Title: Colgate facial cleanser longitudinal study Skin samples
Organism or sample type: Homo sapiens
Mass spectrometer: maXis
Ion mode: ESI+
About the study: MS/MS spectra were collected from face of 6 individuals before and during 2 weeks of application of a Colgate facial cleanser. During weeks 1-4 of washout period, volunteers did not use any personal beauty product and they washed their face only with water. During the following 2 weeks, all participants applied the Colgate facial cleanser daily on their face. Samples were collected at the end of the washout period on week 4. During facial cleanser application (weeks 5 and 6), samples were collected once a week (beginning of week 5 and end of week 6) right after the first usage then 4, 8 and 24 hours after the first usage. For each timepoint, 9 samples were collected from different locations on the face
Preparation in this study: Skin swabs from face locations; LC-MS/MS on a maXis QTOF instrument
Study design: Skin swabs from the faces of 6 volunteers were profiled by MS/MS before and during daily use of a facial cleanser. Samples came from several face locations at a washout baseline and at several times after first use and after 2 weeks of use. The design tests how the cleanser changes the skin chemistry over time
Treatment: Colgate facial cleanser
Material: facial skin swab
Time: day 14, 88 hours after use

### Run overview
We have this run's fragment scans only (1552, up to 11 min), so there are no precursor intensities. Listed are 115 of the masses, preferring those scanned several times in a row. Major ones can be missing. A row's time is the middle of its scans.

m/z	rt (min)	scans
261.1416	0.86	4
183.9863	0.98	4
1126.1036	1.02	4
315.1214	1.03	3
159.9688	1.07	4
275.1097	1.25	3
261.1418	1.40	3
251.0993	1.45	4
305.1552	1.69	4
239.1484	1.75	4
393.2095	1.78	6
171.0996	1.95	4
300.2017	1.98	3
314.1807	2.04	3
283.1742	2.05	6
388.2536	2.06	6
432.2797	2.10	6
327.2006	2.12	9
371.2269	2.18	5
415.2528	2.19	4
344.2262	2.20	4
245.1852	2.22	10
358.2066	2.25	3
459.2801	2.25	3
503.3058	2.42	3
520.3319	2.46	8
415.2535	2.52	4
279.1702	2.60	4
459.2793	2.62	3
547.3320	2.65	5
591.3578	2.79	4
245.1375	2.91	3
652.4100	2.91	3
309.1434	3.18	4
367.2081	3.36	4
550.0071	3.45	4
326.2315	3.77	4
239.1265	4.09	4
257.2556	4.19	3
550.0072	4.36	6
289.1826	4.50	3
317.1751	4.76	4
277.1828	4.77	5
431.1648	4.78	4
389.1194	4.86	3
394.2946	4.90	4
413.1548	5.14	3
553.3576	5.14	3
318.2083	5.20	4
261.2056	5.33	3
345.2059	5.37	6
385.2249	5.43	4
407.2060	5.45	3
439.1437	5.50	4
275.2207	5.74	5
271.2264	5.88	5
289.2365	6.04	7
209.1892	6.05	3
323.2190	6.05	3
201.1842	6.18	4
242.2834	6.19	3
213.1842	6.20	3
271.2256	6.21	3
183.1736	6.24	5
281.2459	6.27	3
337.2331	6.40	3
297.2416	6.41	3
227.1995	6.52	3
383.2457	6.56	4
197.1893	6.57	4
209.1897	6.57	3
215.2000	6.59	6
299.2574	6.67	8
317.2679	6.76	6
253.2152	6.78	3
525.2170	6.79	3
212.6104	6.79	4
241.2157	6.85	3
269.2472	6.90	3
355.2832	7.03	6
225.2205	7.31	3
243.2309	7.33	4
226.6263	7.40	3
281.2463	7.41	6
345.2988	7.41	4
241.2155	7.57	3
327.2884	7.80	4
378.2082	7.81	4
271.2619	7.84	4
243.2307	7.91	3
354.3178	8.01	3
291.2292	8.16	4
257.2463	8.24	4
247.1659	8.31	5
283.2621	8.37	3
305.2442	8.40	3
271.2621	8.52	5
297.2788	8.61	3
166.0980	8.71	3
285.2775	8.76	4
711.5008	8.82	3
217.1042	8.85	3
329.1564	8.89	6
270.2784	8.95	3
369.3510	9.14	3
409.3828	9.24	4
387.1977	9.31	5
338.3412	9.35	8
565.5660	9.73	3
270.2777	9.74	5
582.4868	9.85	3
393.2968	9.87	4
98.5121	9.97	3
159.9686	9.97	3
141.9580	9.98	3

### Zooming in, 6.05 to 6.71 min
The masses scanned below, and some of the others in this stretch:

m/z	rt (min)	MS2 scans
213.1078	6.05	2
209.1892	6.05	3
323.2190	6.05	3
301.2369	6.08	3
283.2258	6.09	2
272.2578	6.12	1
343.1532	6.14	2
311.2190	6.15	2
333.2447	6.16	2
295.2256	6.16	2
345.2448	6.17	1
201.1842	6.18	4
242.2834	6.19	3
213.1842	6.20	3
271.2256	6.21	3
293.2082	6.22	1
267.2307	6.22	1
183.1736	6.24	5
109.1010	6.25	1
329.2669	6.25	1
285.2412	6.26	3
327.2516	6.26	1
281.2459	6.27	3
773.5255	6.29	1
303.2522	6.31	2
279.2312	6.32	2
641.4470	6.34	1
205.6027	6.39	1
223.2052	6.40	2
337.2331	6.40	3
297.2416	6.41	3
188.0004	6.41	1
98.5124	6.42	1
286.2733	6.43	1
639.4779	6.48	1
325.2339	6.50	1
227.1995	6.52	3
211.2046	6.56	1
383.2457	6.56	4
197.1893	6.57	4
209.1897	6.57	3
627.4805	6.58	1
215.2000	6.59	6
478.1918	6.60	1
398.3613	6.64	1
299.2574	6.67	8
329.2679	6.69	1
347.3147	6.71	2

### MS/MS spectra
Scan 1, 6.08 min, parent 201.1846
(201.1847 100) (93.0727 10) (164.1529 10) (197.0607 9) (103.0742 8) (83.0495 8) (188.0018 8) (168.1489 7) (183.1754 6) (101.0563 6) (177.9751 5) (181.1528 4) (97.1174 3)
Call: C12H25O2+; most likely C12H24O2 as [M+H]+. No structure assigned.

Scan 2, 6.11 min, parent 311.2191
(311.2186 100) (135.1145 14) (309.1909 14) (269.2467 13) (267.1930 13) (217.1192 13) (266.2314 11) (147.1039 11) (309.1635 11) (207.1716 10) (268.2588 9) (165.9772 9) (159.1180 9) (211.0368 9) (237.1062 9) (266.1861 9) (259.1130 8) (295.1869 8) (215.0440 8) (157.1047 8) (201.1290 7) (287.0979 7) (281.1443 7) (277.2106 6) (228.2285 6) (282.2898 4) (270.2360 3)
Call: Ion formula probably C18H31O4+. A better scan would help confirm this.

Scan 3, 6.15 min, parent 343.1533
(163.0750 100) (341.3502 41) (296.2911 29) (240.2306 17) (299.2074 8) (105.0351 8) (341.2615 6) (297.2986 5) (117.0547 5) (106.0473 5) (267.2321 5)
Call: [M+H]+ of C20H22O5; probably Di(propylene glycol) dibenzoate, CC(COCC(C)OC(=O)c1ccccc1)OC(=O)c1ccccc1 or a near isomer. Confidence 0.88.
Ranked candidates for C20H22O5 [M+H]+:
Di(propylene glycol) dibenzoate, CC(COCC(C)OC(=O)c1ccccc1)OC(=O)c1ccccc1, p=0.42
2-(2-benzoyloxypropoxy)propyl benzoate, CC(COC(=O)c1ccccc1)OCC(C)OC(=O)c1ccccc1, p=0.17
2-(1-benzoyloxypropan-2-yloxy)propyl benzoate, CC(COC(=O)c1ccccc1)OC(C)COC(=O)c1ccccc1, p=0.10
3-(3-benzoyloxypropoxy)propyl benzoate, O=C(OCCCOCCCOC(=O)c1ccccc1)c1ccccc1, p=0.07
none of these, p=0.24
Annotated peaks:
117.0547 = C5H9O3+
163.0750 = C10H11O2+

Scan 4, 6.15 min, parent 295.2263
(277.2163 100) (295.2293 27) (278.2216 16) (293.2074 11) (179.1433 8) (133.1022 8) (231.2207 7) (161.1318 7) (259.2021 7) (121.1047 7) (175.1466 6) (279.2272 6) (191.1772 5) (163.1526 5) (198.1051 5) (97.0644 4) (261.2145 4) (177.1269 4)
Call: C18H31O3+; most likely C18H30O3 as [M+H]+. No structure assigned. Confidence 0.90.
Annotated peaks:
97.0644 = C6H9O+
133.1022 = C10H13+
161.1318 = C12H17+
175.1466 = C13H19+
177.1269 = C12H17O+
179.1433 = C12H19O+
277.2163 = C18H29O2+ loss of H2O
295.2293 = C18H31O3+ precursor

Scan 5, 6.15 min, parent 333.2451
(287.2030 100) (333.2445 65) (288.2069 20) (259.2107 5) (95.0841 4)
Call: C18H37O3S+; most likely C18H36O3S as [M+H]+. No structure assigned. Confidence 0.85.
Annotated peaks:
95.0841 = C7H11+
259.2107 = C15H31OS+ loss of C3H6O2
287.2030 = C16H31O2S+ loss of C2H6O
333.2445 = C18H37O3S+ precursor

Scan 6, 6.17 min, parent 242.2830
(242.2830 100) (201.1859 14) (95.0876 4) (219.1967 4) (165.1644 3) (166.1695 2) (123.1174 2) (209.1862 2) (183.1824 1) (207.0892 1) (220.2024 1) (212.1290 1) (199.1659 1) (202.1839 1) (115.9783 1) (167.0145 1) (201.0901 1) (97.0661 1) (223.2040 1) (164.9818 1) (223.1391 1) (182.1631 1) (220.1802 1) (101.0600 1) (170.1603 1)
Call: Ion formula probably C16H36N+.

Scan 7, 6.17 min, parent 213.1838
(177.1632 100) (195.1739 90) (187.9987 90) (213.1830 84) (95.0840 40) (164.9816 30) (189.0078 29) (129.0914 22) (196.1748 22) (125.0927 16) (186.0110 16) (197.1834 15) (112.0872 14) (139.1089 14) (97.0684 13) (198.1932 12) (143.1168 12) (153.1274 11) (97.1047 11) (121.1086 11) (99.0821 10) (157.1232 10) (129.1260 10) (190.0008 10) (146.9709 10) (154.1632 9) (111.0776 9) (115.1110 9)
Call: C13H25O2+; most likely C13H24O2 as [M+H]+. No structure assigned.

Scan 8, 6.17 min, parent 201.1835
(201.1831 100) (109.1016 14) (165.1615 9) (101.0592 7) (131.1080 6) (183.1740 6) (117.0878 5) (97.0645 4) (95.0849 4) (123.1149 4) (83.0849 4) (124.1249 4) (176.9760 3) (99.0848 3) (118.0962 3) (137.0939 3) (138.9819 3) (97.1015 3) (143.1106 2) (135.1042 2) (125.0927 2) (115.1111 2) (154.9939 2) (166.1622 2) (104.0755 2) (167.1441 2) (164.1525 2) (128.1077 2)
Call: Ion formula probably C12H25O2+.

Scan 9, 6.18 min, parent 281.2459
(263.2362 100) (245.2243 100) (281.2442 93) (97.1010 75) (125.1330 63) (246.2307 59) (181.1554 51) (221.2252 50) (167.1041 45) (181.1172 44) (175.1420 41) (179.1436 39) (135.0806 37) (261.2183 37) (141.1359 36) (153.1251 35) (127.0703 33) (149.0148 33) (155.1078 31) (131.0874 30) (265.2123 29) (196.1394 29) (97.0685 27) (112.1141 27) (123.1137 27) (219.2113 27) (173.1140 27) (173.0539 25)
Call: Losses from the precursor: H2O to 263.2362, 2 H2O to 245.2243, C2H4O2 to 221.2252. Small ions: 125.1330 C9H17+, 97.1010 C7H13+.

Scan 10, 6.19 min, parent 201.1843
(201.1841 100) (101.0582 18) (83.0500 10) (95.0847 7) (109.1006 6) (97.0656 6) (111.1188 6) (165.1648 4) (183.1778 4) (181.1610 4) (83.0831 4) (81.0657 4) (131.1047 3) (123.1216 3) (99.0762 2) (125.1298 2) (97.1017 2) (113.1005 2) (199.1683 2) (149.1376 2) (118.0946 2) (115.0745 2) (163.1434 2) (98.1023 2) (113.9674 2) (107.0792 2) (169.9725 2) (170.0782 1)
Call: C12H25O2+; most likely C12H24O2 as [M+H]+. No structure assigned. Confidence 0.70.
Annotated peaks:
83.0500 = C5H7O+
95.0847 = C7H11+
97.0656 = C6H9O+
97.1017 = C7H13+
101.0582 = C5H9O2+
109.1006 = C8H13+
115.0745 = C6H11O2+ loss of C6H14
165.1648 = C12H21+ loss of 2 H2O
201.1841 = C12H25O2+ precursor

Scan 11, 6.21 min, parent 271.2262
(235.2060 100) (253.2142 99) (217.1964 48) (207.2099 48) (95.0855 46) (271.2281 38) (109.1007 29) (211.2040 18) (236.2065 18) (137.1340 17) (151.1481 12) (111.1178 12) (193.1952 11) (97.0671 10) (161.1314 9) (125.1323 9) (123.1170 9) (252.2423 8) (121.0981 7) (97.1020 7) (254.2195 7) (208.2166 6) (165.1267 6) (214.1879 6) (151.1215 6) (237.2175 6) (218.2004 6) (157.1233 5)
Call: Ion formula C16H31O3+; adduct and structure open. Confidence 1.00.
Annotated peaks:
95.0855 = C7H11+
97.1020 = C7H13+
109.1007 = C8H13+
111.1178 = C8H15+
123.1170 = C9H15+
125.1323 = C9H17+
151.1481 = C11H19+
157.1233 = C9H17O2+
193.1952 = C14H25+ loss of C2H6O3
207.2099 = C15H27+ loss of CH2O2 + H2O
211.2040 = C14H27O+ loss of C2H4O2
217.1964 = C16H25+ loss of 3 H2O
235.2060 = C16H27O+ loss of 2 H2O
253.2142 = C16H29O2+ loss of H2O
271.2281 = C16H31O3+ precursor

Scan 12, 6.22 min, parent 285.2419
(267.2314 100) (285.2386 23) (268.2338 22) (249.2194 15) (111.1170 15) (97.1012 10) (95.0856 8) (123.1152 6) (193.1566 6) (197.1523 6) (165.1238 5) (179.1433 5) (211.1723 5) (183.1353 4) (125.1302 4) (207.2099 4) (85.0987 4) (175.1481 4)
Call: Ion formula C17H33O3+; adduct and structure open. Confidence 0.99.
Annotated peaks:
95.0856 = C7H11+
97.1012 = C7H13+
111.1170 = C8H15+
197.1523 = C12H21O2+ loss of C5H12O
207.2099 = C15H27+ loss of C2H6O3
249.2194 = C17H29O+ loss of 2 H2O
267.2314 = C17H31O2+ loss of H2O
285.2386 = C17H33O3+ precursor

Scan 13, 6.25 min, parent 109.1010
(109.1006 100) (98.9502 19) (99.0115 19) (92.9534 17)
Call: Ion formula probably C8H13+.

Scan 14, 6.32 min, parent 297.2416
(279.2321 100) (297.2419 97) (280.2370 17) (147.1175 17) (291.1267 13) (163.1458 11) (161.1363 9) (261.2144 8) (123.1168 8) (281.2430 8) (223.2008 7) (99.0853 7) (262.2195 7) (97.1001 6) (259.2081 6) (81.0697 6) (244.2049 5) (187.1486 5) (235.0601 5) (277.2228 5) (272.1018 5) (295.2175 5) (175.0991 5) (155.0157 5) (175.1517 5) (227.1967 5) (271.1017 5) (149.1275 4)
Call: Ion formula C18H33O3+; adduct and structure open. Confidence 0.99.
Annotated peaks:
81.0697 = C6H9+
97.1001 = C7H13+
123.1168 = C9H15+
147.1175 = C11H15+
279.2321 = C18H31O2+ loss of H2O
297.2419 = C18H33O3+ precursor

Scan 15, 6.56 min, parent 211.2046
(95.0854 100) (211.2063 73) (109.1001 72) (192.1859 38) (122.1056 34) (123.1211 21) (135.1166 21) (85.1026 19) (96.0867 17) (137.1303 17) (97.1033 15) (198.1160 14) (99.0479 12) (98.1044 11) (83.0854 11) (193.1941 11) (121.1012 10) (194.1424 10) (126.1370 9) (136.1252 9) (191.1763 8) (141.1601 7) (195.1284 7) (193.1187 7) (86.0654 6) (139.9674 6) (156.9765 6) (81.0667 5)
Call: C14H27O+; most likely C14H26O as [M+H]+. No structure assigned. Confidence 0.73.
Annotated peaks:
83.0854 = C6H11+
95.0854 = C7H11+
109.1001 = C8H13+
193.1941 = C14H25+ loss of H2O
211.2063 = C14H27O+ precursor

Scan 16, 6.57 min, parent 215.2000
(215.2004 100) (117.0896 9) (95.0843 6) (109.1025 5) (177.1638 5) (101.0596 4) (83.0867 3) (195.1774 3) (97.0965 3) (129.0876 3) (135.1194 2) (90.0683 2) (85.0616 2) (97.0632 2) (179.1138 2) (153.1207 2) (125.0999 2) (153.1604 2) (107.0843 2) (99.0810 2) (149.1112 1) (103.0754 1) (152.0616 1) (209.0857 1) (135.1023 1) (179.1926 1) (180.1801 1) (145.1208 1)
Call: C13H27O2+; most likely C13H26O2 as [M+H]+. No structure assigned.

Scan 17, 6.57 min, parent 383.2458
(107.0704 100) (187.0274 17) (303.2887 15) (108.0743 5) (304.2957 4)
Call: [M+H]+ of C18H38O6S; probably 2-(2-tetradecoxyethoxy)ethyl hydrogen sulfate, CCCCCCCCCCCCCCOCCOCCOS(=O)(=O)O or a near isomer. Confidence 0.75. Class: Organic sulfuric acids and derivatives.
Annotated peaks:
107.0704 = C4H11O3+
187.0274 = C4H11O6S+
303.2887 = C18H39O3+ loss of SO3

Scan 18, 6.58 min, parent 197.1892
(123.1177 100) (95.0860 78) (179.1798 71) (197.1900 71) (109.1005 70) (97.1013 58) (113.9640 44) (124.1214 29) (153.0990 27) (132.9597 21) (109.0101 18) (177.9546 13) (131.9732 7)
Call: Ion formula C13H25O+; adduct and structure open. Confidence 1.00.
Annotated peaks:
95.0860 = C7H11+
97.1013 = C7H13+
109.1005 = C8H13+ loss of C5H12O
123.1177 = C9H15+ loss of C4H10O
179.1798 = C13H23+ loss of H2O
197.1900 = C13H25O+ precursor

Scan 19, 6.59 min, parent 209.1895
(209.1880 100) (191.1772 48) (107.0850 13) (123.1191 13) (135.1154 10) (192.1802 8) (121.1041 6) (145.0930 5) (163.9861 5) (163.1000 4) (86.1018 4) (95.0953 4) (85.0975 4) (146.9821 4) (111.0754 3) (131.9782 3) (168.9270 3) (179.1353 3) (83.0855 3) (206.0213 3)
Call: C14H25O+; most likely C14H24O as [M+H]+. No structure assigned.

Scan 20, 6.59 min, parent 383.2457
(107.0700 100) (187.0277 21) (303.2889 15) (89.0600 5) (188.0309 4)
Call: [M+H]+ of C18H38O6S; probably 2-(2-tetradecoxyethoxy)ethyl hydrogen sulfate, CCCCCCCCCCCCCCOCCOCCOS(=O)(=O)O or a near isomer. Confidence 0.75. Class: Organic sulfuric acids and derivatives.
Annotated peaks:
89.0600 = C4H9O2+
107.0700 = C4H11O3+
187.0277 = C4H11O6S+
303.2889 = C18H39O3+ loss of SO3

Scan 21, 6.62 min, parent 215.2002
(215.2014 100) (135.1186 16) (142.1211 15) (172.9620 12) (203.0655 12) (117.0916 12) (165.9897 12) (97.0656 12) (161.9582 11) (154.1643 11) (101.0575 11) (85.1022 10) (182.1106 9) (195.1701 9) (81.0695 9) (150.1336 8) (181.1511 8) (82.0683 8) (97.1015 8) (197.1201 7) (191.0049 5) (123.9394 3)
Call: C13H27O2+; most likely C13H26O2 as [M+H]+. No structure assigned.

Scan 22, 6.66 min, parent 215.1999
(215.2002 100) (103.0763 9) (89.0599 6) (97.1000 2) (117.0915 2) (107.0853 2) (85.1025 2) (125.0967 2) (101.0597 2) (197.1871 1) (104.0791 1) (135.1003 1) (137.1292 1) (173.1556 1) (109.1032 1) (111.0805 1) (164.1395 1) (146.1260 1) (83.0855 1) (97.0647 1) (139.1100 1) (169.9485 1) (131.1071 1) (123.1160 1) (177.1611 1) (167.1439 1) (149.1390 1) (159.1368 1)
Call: C13H27O2+; most likely C13H26O2 as [M+H]+. No structure assigned. Confidence 0.73. Class: Fatty Acyls.
Ranked candidates for C13H26O2 [M+H]+:
Methyl laurate, CCCCCCCCCCCC(=O)OC, p=0.25
7,9,9-trimethyldecanoic acid, CC(CCCCCC(=O)O)CC(C)(C)C, p=0.04
none of these, p=0.71
Annotated peaks:
83.0855 = C6H11+
97.0647 = C6H9O+
97.1000 = C7H13+
101.0597 = C5H9O2+
103.0763 = C5H11O2+
107.0853 = C8H11+
111.0805 = C7H11O+
117.0915 = C6H13O2+ loss of C7H14
131.1071 = C7H15O2+ loss of C6H12
159.1368 = C9H19O2+ loss of C4H8
167.1439 = C11H19O+
215.2002 = C13H27O2+ precursor

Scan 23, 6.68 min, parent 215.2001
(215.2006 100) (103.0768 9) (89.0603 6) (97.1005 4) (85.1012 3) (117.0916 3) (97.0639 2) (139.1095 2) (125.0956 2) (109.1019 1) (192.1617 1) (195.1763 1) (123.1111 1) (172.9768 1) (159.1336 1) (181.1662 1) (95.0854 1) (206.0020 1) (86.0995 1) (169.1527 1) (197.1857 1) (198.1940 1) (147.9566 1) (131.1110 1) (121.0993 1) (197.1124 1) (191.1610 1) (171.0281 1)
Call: Ion formula C13H27O2+; adduct and structure open. A better scan would help confirm this. Confidence 0.98.
Ranked candidates for C13H26O2 [M+H]+:
Methyl laurate, CCCCCCCCCCCC(=O)OC, p=0.23
7,9,9-trimethyldecanoic acid, CC(CCCCCC(=O)O)CC(C)(C)C, p=0.03
none of these, p=0.74
Annotated peaks:
85.1012 = C6H13+
95.0854 = C7H11+
97.0639 = C6H9O+
97.1005 = C7H13+
109.1019 = C8H13+
117.0916 = C6H13O2+ loss of C7H14
215.2006 = C13H27O2+ precursor

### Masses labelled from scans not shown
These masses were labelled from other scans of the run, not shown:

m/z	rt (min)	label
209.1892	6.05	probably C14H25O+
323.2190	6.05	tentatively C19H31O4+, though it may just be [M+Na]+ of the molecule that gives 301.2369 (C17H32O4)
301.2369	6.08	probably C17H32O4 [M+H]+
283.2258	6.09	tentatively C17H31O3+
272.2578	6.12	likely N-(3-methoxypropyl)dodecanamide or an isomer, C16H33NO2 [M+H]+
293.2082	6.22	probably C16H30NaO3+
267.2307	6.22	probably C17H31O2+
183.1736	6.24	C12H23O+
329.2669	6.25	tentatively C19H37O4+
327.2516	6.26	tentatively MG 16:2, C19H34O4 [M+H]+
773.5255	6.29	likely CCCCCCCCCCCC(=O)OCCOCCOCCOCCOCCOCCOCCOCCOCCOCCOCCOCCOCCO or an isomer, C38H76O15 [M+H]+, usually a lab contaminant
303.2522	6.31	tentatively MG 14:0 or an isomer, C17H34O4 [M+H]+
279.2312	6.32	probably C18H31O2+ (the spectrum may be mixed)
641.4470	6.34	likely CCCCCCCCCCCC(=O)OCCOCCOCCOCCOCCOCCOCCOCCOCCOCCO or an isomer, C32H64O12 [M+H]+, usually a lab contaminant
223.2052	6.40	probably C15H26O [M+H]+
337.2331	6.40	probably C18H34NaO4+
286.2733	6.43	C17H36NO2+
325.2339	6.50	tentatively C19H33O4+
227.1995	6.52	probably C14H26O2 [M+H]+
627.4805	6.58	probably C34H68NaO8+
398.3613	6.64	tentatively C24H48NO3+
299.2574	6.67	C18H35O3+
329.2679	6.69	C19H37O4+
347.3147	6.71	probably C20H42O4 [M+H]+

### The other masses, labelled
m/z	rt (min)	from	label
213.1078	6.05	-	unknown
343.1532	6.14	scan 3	likely Di(propylene glycol) dibenzoate or an isomer, C20H22O5 [M+H]+, usually a lab contaminant
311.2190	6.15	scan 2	tentatively C18H31O4+
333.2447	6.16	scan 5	probably C18H36O3S [M+H]+
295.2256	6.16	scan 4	probably C18H30O3 [M+H]+
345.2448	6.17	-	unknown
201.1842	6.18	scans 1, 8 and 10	probably C12H24O2 [M+H]+
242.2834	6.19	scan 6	tentatively C16H36N+
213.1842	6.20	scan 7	probably C13H24O2 [M+H]+
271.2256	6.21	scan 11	C16H31O3+
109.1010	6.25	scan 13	tentatively C8H13+
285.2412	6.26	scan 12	C17H33O3+
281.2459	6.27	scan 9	unknown
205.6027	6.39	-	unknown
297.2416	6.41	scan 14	C18H33O3+
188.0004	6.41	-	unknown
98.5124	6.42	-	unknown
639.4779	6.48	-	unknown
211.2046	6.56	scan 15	probably C14H26O [M+H]+
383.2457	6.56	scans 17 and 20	likely 2-(2-tetradecoxyethoxy)ethyl hydrogen sulfate or an isomer, C18H38O6S [M+H]+, usually a lab contaminant
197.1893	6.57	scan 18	C13H25O+
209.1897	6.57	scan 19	probably C14H24O [M+H]+
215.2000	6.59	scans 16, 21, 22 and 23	probably C13H26O2 [M+H]+
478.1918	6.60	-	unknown